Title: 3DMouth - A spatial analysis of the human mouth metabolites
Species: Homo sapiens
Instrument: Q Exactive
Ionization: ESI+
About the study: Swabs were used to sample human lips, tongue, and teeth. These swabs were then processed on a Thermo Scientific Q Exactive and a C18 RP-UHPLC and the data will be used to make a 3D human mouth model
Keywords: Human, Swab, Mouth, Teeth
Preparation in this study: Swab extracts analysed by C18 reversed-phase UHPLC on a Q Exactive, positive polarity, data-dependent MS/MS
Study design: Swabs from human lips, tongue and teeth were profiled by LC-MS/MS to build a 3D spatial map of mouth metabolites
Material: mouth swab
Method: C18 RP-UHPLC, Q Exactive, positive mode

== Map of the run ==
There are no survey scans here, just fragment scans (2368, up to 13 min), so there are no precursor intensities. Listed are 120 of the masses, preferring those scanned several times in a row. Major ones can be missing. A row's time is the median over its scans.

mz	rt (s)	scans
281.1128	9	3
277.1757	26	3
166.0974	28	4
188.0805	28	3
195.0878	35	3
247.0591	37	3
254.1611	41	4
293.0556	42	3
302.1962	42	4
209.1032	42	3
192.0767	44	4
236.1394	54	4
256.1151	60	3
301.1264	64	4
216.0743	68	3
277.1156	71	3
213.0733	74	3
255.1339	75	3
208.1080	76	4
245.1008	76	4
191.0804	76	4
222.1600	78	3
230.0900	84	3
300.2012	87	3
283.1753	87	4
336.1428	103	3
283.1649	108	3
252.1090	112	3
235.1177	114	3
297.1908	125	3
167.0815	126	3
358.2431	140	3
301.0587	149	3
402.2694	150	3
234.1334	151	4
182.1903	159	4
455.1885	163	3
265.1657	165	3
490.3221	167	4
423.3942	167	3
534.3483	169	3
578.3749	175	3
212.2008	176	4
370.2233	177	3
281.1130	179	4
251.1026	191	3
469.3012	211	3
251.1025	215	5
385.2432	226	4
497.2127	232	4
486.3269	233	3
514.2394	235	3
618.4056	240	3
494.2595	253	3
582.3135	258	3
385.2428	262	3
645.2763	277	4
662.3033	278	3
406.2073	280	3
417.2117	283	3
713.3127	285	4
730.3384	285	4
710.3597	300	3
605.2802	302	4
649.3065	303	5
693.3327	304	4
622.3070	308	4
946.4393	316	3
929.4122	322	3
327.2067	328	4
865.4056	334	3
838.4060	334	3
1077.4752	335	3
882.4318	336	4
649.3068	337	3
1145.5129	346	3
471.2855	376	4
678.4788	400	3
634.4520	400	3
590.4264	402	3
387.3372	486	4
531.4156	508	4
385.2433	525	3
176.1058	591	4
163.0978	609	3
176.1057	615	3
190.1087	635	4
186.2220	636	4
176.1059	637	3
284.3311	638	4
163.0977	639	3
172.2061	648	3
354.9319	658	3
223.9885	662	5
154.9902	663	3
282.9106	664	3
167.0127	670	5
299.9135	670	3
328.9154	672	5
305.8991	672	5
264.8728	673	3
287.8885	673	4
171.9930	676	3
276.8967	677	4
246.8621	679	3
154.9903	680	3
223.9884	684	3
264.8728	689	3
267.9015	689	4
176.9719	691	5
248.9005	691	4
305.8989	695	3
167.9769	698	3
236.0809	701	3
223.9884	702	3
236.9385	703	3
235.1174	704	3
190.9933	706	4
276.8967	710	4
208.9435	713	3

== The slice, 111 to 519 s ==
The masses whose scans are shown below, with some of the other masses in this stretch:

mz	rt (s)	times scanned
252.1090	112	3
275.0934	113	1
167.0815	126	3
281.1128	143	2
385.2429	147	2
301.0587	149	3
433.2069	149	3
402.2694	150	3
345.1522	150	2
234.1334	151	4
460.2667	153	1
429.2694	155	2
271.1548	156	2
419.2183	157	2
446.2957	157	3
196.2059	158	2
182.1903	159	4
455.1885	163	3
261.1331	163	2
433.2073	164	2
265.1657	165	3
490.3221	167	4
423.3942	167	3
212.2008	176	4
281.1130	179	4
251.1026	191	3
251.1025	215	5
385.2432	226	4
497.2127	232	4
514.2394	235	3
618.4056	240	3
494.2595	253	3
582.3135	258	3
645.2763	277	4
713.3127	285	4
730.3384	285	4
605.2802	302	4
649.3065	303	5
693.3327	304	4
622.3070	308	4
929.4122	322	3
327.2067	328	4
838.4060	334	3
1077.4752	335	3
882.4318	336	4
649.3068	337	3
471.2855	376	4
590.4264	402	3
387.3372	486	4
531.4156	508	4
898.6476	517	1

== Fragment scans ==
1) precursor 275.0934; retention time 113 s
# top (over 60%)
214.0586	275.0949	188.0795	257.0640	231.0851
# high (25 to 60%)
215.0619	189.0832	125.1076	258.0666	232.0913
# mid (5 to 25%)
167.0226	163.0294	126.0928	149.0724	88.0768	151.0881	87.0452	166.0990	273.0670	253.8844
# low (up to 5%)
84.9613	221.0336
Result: Mass differences fit NH3 to 258.0666. Low-mass fragments fit 126.0928 C7H12NO+, 88.0768 C4H10NO+, 87.0452 C4H7O2+.

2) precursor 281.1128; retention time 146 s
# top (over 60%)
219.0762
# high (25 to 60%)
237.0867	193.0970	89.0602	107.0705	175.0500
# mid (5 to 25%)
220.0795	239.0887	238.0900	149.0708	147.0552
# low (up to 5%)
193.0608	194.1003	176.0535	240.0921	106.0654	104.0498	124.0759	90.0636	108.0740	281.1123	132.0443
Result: Tentative formulas, best first: C13H17N2O5+ 0.46. Low-mass fragments fit 107.0705 C4H11O3+, 89.0602 C4H9O2+. Possible markers: 89.0602 (polyethylene glycol unit).

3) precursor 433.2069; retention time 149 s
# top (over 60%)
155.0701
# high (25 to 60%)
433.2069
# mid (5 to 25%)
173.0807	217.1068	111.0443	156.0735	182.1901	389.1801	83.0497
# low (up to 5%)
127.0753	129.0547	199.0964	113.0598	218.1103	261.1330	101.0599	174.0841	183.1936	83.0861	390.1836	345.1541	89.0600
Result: [M+H]+ of C20H32O10; best candidate, uncertain: 1,4,7,14,17,20-hexaoxacyclohexacosane-8,13,21,26-tetrone, O=C1CCCCC(=O)OCCOCCOC(=O)CCCCC(=O)OCCOCCO1. Estimated probability 0.67. Class: Carboxylic acids and derivatives.
Chance of each structure for C20H32O10 [M+H]+:
1,4,7,14,17,20-hexaoxacyclohexacosane-8,13,21,26-tetrone, O=C1CCCCC(=O)OCCOCCOC(=O)CCCCC(=O)OCCOCCO1 (67%)
something else (33%)
Annotated peaks:
m/z 83.0497 C5H7O+
m/z 111.0443 C6H7O2+
m/z 127.0753 C7H11O2+
m/z 129.0547 C6H9O3+
m/z 173.0807 C8H13O4+
m/z 217.1068 C10H17O5+
m/z 389.1801 C18H29O9+
m/z 433.2069 C20H33O10+ (precursor)

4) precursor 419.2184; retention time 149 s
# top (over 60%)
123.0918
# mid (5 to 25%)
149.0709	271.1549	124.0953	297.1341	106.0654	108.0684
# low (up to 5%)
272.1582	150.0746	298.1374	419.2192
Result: Tentatively Cc1ccc(NC(=O)NC(C)c2ccccn2)cc1NC(=O)NC(C)c1ccccn1 or a related isomer (C23H26N6O2, [M+H]+). Estimated probability 0.51. Class: Benzene and substituted derivatives.
Annotated peaks:
m/z 106.0654 C7H8N+
m/z 123.0918 C7H11N2+
m/z 149.0709 C8H9N2O+
m/z 271.1549 C15H19N4O+
m/z 297.1341 C16H17N4O2+
m/z 419.2192 C23H27N6O2+ (precursor)

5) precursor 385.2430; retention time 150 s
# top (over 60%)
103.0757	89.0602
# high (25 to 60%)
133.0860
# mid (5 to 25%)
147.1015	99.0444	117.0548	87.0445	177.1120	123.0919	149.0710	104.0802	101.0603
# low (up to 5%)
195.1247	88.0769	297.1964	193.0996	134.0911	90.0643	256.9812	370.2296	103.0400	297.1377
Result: [M+H]+ of C17H36O9; best candidate, uncertain: COCCOCCOCCOCCOCCOCCOCCOCCO. Estimated probability 0.51. Class: Organooxygen compounds.
Chance of each structure for C17H36O9 [M+H]+:
COCCOCCOCCOCCOCCOCCOCCOCCO (51%)
something else (49%)
Annotated peaks:
m/z 87.0445 C4H7O2+
m/z 89.0602 C4H9O2+
m/z 99.0444 C5H7O2+
m/z 101.0603 C5H9O2+
m/z 103.0757 C5H11O2+
m/z 117.0548 C5H9O3+
m/z 147.1015 C7H15O3+
m/z 177.1120 C8H17O4+

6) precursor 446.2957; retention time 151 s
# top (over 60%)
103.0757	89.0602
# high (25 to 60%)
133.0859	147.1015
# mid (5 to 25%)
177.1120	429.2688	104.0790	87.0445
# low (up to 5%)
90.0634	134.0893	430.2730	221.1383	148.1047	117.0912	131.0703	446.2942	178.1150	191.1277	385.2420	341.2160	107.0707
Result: [M+NH4]+ of C19H40O10, probably nonaethylene glycol monomethyl ether, COCCOCCOCCOCCOCCOCCOCCOCCOCCO. Estimated probability 0.73. Class: Organooxygen compounds.
Chance of each structure for C19H40O10 [M+NH4]+:
nonaethylene glycol monomethyl ether, COCCOCCOCCOCCOCCOCCOCCOCCOCCO (73%)
something else (27%)
Annotated peaks:
m/z 87.0445 C4H7O2+
m/z 89.0602 C4H9O2+
m/z 103.0757 C5H11O2+ (*CCOCCOC)
m/z 147.1015 C7H15O3+ (*CCOCCOCCOC)
m/z 177.1120 C8H17O4+
m/z 429.2688 C19H41O10+
m/z 446.2942 C19H44NO10+ (precursor)

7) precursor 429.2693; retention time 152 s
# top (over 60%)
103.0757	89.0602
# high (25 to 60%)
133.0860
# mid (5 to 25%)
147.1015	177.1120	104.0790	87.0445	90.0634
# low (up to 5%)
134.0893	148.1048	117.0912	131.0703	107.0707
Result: Appears at about the same time as scan 6, and the two masses fit one molecule, C19H40O10, as [M+NH4]+ there and [M+H]+ here. [M+H]+ of C19H40O10, probably nonaethylene glycol monomethyl ether, COCCOCCOCCOCCOCCOCCOCCOCCOCCO. Estimated probability 0.76. Class: Organooxygen compounds.
Chance of each structure for C19H40O10 [M+H]+:
nonaethylene glycol monomethyl ether, COCCOCCOCCOCCOCCOCCOCCOCCOCCO (76%)
something else (24%)
Annotated peaks:
m/z 87.0445 C4H7O2+
m/z 89.0602 C4H9O2+
m/z 103.0757 C5H11O2+ (*CCOCCOC)
m/z 147.1015 C7H15O3+ (*CCOCCOCCOC)
m/z 177.1120 C8H17O4+

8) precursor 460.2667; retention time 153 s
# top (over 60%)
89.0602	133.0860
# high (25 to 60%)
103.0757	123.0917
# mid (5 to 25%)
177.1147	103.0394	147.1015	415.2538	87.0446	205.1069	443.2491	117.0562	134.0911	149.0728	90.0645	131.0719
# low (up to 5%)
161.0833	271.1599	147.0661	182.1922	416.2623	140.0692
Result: Low-mass fragments fit 123.0917 C7H11N2+, 103.0394 C4H7O3+, 89.0602 C4H9O2+, 87.0446 C4H7O2+. Possible markers: 89.0602 (polyethylene glycol unit).

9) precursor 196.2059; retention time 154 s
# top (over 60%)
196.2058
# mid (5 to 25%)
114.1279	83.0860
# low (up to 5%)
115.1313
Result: [M+H]+ of C13H25N, probably N,N-Dicyclohexylmethylamine, CN(C1CCCCC1)C1CCCCC1. Estimated probability 0.88. Class: Organonitrogen compounds.
Chance of each structure for C13H25N [M+H]+:
N,N-Dicyclohexylmethylamine, CN(C1CCCCC1)C1CCCCC1 (88%)
N-hept-6-enylcyclohexanamine, C=CCCCCCNC1CCCCC1 (5%)
something else (7%)
Annotated peaks:
m/z 83.0860 C6H11+ (*C1CCCCC1)
m/z 114.1279 C7H16N+ (*N(C)C1CCCCC1)
m/z 196.2058 C13H26N+ (precursor)

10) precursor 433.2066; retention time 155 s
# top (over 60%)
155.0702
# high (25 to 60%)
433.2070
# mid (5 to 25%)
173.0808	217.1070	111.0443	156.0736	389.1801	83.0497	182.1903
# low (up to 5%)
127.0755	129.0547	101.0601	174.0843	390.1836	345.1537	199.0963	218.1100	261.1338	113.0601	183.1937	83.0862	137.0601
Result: [M+H]+ of C20H32O10; best candidate, uncertain: 1,4,7,14,17,20-hexaoxacyclohexacosane-8,13,21,26-tetrone, O=C1CCCCC(=O)OCCOCCOC(=O)CCCCC(=O)OCCOCCO1. Estimated probability 0.67. Class: Carboxylic acids and derivatives.
Chance of each structure for C20H32O10 [M+H]+:
1,4,7,14,17,20-hexaoxacyclohexacosane-8,13,21,26-tetrone, O=C1CCCCC(=O)OCCOCCOC(=O)CCCCC(=O)OCCOCCO1 (67%)
something else (33%)
Annotated peaks:
m/z 83.0497 C5H7O+
m/z 111.0443 C6H7O2+
m/z 127.0755 C7H11O2+
m/z 129.0547 C6H9O3+
m/z 173.0808 C8H13O4+
m/z 217.1070 C10H17O5+
m/z 389.1801 C18H29O9+
m/z 433.2070 C20H33O10+ (precursor)

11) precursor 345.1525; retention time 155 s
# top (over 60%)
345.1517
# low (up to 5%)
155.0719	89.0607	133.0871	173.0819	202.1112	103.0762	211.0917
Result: Ion formula probably C14H26NaO8+. A better scan would help confirm this. Estimated probability 0.80.
Annotated peaks:
m/z 89.0607 C4H9O2+
m/z 103.0762 C5H11O2+
m/z 173.0819 C8H13O4+
m/z 345.1517 C14H26NaO8+ (precursor)

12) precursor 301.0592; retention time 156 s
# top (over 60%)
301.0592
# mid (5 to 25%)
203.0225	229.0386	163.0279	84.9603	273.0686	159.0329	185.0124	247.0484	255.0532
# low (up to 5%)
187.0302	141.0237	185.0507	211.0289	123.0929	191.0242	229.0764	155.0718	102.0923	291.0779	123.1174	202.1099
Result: Reads as metal adduct ion. Estimated probability 0.79.

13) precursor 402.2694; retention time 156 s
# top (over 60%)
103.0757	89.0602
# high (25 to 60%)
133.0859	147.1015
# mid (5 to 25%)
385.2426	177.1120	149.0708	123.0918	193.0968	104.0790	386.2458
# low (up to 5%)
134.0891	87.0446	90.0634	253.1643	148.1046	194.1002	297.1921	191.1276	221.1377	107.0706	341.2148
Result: Appears at about the same time as scan 5, and together they fit one molecule, C17H36O9, as [M+H]+ there and [M+NH4]+ here. [M+NH4]+ of C17H36O9, probably COCCOCCOCCOCCOCCOCCOCCOCCO. Estimated probability 0.77. Class: Organooxygen compounds.
Chance of each structure for C17H36O9 [M+NH4]+:
COCCOCCOCCOCCOCCOCCOCCOCCO (77%)
something else (23%)
Annotated peaks:
m/z 89.0602 C4H9O2+
m/z 103.0757 C5H11O2+ (*CCOCCOC)
m/z 147.1015 C7H15O3+ (*CCOCCOCCOC)
m/z 177.1120 C8H17O4+
m/z 385.2426 C17H37O9+

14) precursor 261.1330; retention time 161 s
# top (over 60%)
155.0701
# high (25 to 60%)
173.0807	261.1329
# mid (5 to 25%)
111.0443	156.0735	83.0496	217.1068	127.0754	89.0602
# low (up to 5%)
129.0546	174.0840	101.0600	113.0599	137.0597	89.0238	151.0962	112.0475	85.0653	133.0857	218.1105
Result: Probably not a sample metabolite as such: magnesium adduct ion, MgC12H19N3O2+. Estimated probability 0.65.

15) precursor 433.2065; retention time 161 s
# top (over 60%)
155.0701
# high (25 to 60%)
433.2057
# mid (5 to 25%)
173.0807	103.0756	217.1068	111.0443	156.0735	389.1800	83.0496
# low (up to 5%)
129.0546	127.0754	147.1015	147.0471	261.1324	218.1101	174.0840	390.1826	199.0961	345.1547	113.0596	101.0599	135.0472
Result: [M+H]+ of C20H32O10; best candidate, uncertain: 1,4,7,14,17,20-hexaoxacyclohexacosane-8,13,21,26-tetrone, O=C1CCCCC(=O)OCCOCCOC(=O)CCCCC(=O)OCCOCCO1. Estimated probability 0.66. Class: Carboxylic acids and derivatives.
Chance of each structure for C20H32O10 [M+H]+:
1,4,7,14,17,20-hexaoxacyclohexacosane-8,13,21,26-tetrone, O=C1CCCCC(=O)OCCOCCOC(=O)CCCCC(=O)OCCOCCO1 (66%)
something else (34%)
Annotated peaks:
m/z 83.0496 C5H7O+
m/z 103.0756 C5H11O2+
m/z 111.0443 C6H7O2+
m/z 127.0754 C7H11O2+
m/z 129.0546 C6H9O3+
m/z 173.0807 C8H13O4+
m/z 217.1068 C10H17O5+
m/z 389.1800 C18H29O9+
m/z 433.2057 C20H33O10+ (precursor)

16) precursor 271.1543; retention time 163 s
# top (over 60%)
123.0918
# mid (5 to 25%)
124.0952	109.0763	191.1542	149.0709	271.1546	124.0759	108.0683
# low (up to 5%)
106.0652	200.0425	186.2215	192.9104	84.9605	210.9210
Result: Ion formula probably C15H19N4O+. A better scan would help confirm this. Estimated probability 0.72.
Chance of each structure for C15H18N4O [M+H]+:
1,3-bis(3-amino-4-methylphenyl)urea, Cc1ccc(NC(=O)Nc2ccc(C)c(N)c2)cc1N (10%)
1,3-bis(5-amino-2-methylphenyl)urea, Cc1ccc(N)cc1NC(=O)Nc1cc(N)ccc1C (9%)
something else (81%)
Annotated peaks:
m/z 106.0652 C7H8N+
m/z 109.0763 C6H9N2+
m/z 123.0918 C7H11N2+
m/z 124.0759 C7H10NO+
m/z 149.0709 C8H9N2O+
m/z 271.1546 C15H19N4O+ (precursor)

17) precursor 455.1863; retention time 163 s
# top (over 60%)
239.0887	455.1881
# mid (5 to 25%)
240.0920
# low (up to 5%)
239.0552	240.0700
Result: Ion formula probably C20H32NaO10+. This ion alone may not settle the call. Estimated probability 0.60.
Annotated peaks:
m/z 239.0887 C10H16NaO5+
m/z 455.1881 C20H32NaO10+ (precursor)

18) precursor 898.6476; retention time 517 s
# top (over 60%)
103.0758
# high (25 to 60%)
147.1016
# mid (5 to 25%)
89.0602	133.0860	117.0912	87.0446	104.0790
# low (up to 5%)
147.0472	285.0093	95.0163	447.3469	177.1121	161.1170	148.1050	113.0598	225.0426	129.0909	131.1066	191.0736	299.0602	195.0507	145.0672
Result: Low-mass fragments fit 89.0602 C4H9O2+, 87.0446 C4H7O2+. Possible markers: 89.0602 (polyethylene glycol unit).

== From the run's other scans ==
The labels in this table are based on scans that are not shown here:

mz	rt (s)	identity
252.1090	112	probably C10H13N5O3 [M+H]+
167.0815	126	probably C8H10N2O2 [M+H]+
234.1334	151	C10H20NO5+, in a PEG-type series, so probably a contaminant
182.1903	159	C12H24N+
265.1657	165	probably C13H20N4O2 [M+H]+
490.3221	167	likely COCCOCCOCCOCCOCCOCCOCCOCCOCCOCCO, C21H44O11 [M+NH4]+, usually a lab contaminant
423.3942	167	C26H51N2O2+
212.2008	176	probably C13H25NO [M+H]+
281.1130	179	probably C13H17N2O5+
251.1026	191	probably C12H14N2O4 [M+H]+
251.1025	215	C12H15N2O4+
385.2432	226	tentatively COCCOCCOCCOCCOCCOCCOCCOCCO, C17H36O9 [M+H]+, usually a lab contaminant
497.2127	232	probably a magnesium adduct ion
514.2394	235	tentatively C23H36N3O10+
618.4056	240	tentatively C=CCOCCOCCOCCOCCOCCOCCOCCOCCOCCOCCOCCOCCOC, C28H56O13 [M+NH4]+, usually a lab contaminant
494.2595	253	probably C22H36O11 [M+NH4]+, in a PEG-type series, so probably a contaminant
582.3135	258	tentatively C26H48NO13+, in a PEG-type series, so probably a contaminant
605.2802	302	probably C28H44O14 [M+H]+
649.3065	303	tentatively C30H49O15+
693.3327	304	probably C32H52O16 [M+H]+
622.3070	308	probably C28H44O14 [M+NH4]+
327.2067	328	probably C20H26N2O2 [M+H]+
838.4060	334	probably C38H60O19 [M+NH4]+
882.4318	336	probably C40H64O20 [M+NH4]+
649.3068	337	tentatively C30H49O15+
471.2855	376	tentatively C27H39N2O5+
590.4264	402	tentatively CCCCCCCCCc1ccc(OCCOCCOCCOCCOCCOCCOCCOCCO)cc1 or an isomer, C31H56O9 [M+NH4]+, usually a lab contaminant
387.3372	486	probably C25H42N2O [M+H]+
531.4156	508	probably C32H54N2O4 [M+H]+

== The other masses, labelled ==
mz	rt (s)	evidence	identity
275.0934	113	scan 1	unassigned
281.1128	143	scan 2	unassigned
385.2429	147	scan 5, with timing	probably [M+H]+ of the molecule that gives 402.2694 (likely COCCOCCOCCOCCOCCOCCOCCOCCO), usually a lab contaminant
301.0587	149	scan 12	probably a metal adduct ion
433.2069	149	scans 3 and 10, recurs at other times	tentatively 1,4,7,14,17,20-hexaoxacyclohexacosane-8,13,21,26-tetrone, C20H32O10 [M+H]+, usually a lab contaminant (perhaps background, or a peak's tail)
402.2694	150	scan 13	likely COCCOCCOCCOCCOCCOCCOCCOCCO, C17H36O9 [M+NH4]+, usually a lab contaminant
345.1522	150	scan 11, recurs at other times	tentatively C14H26NaO8+ (perhaps background, or a peak's tail)
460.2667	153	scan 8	unassigned
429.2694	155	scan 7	likely nonaethylene glycol monomethyl ether, C19H40O10 [M+H]+, usually a lab contaminant
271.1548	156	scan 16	tentatively C15H19N4O+
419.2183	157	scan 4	tentatively Cc1ccc(NC(=O)NC(C)c2ccccn2)cc1NC(=O)NC(C)c1ccccn1 or an isomer, C23H26N6O2 [M+H]+
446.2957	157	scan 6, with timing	probably [M+NH4]+ of the molecule that gives 429.2694 (likely nonaethylene glycol monomethyl ether), usually a lab contaminant
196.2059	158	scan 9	likely N,N-Dicyclohexylmethylamine, C13H25N [M+H]+, usually a lab contaminant
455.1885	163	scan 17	tentatively C20H32NaO10+
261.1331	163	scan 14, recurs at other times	probably a magnesium adduct ion (perhaps background, or a peak's tail)
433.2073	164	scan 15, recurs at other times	tentatively 1,4,7,14,17,20-hexaoxacyclohexacosane-8,13,21,26-tetrone, C20H32O10 [M+H]+, usually a lab contaminant (perhaps background, or a peak's tail)
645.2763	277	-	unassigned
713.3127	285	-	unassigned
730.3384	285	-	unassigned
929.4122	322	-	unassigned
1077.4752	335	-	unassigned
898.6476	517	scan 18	unassigned

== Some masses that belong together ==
- At 150 s, 2 masses probably come from one molecule, likely COCCOCCOCCOCCOCCOCCOCCOCCO (C17H36O9), usually a lab contaminant: 402.2694 [M+NH4]+ and 385.2429 [M+H]+.
- At 155 s, 2 masses probably come from one molecule, likely nonaethylene glycol monomethyl ether (C19H40O10), usually a lab contaminant: 429.2694 [M+H]+ and 446.2957 [M+NH4]+.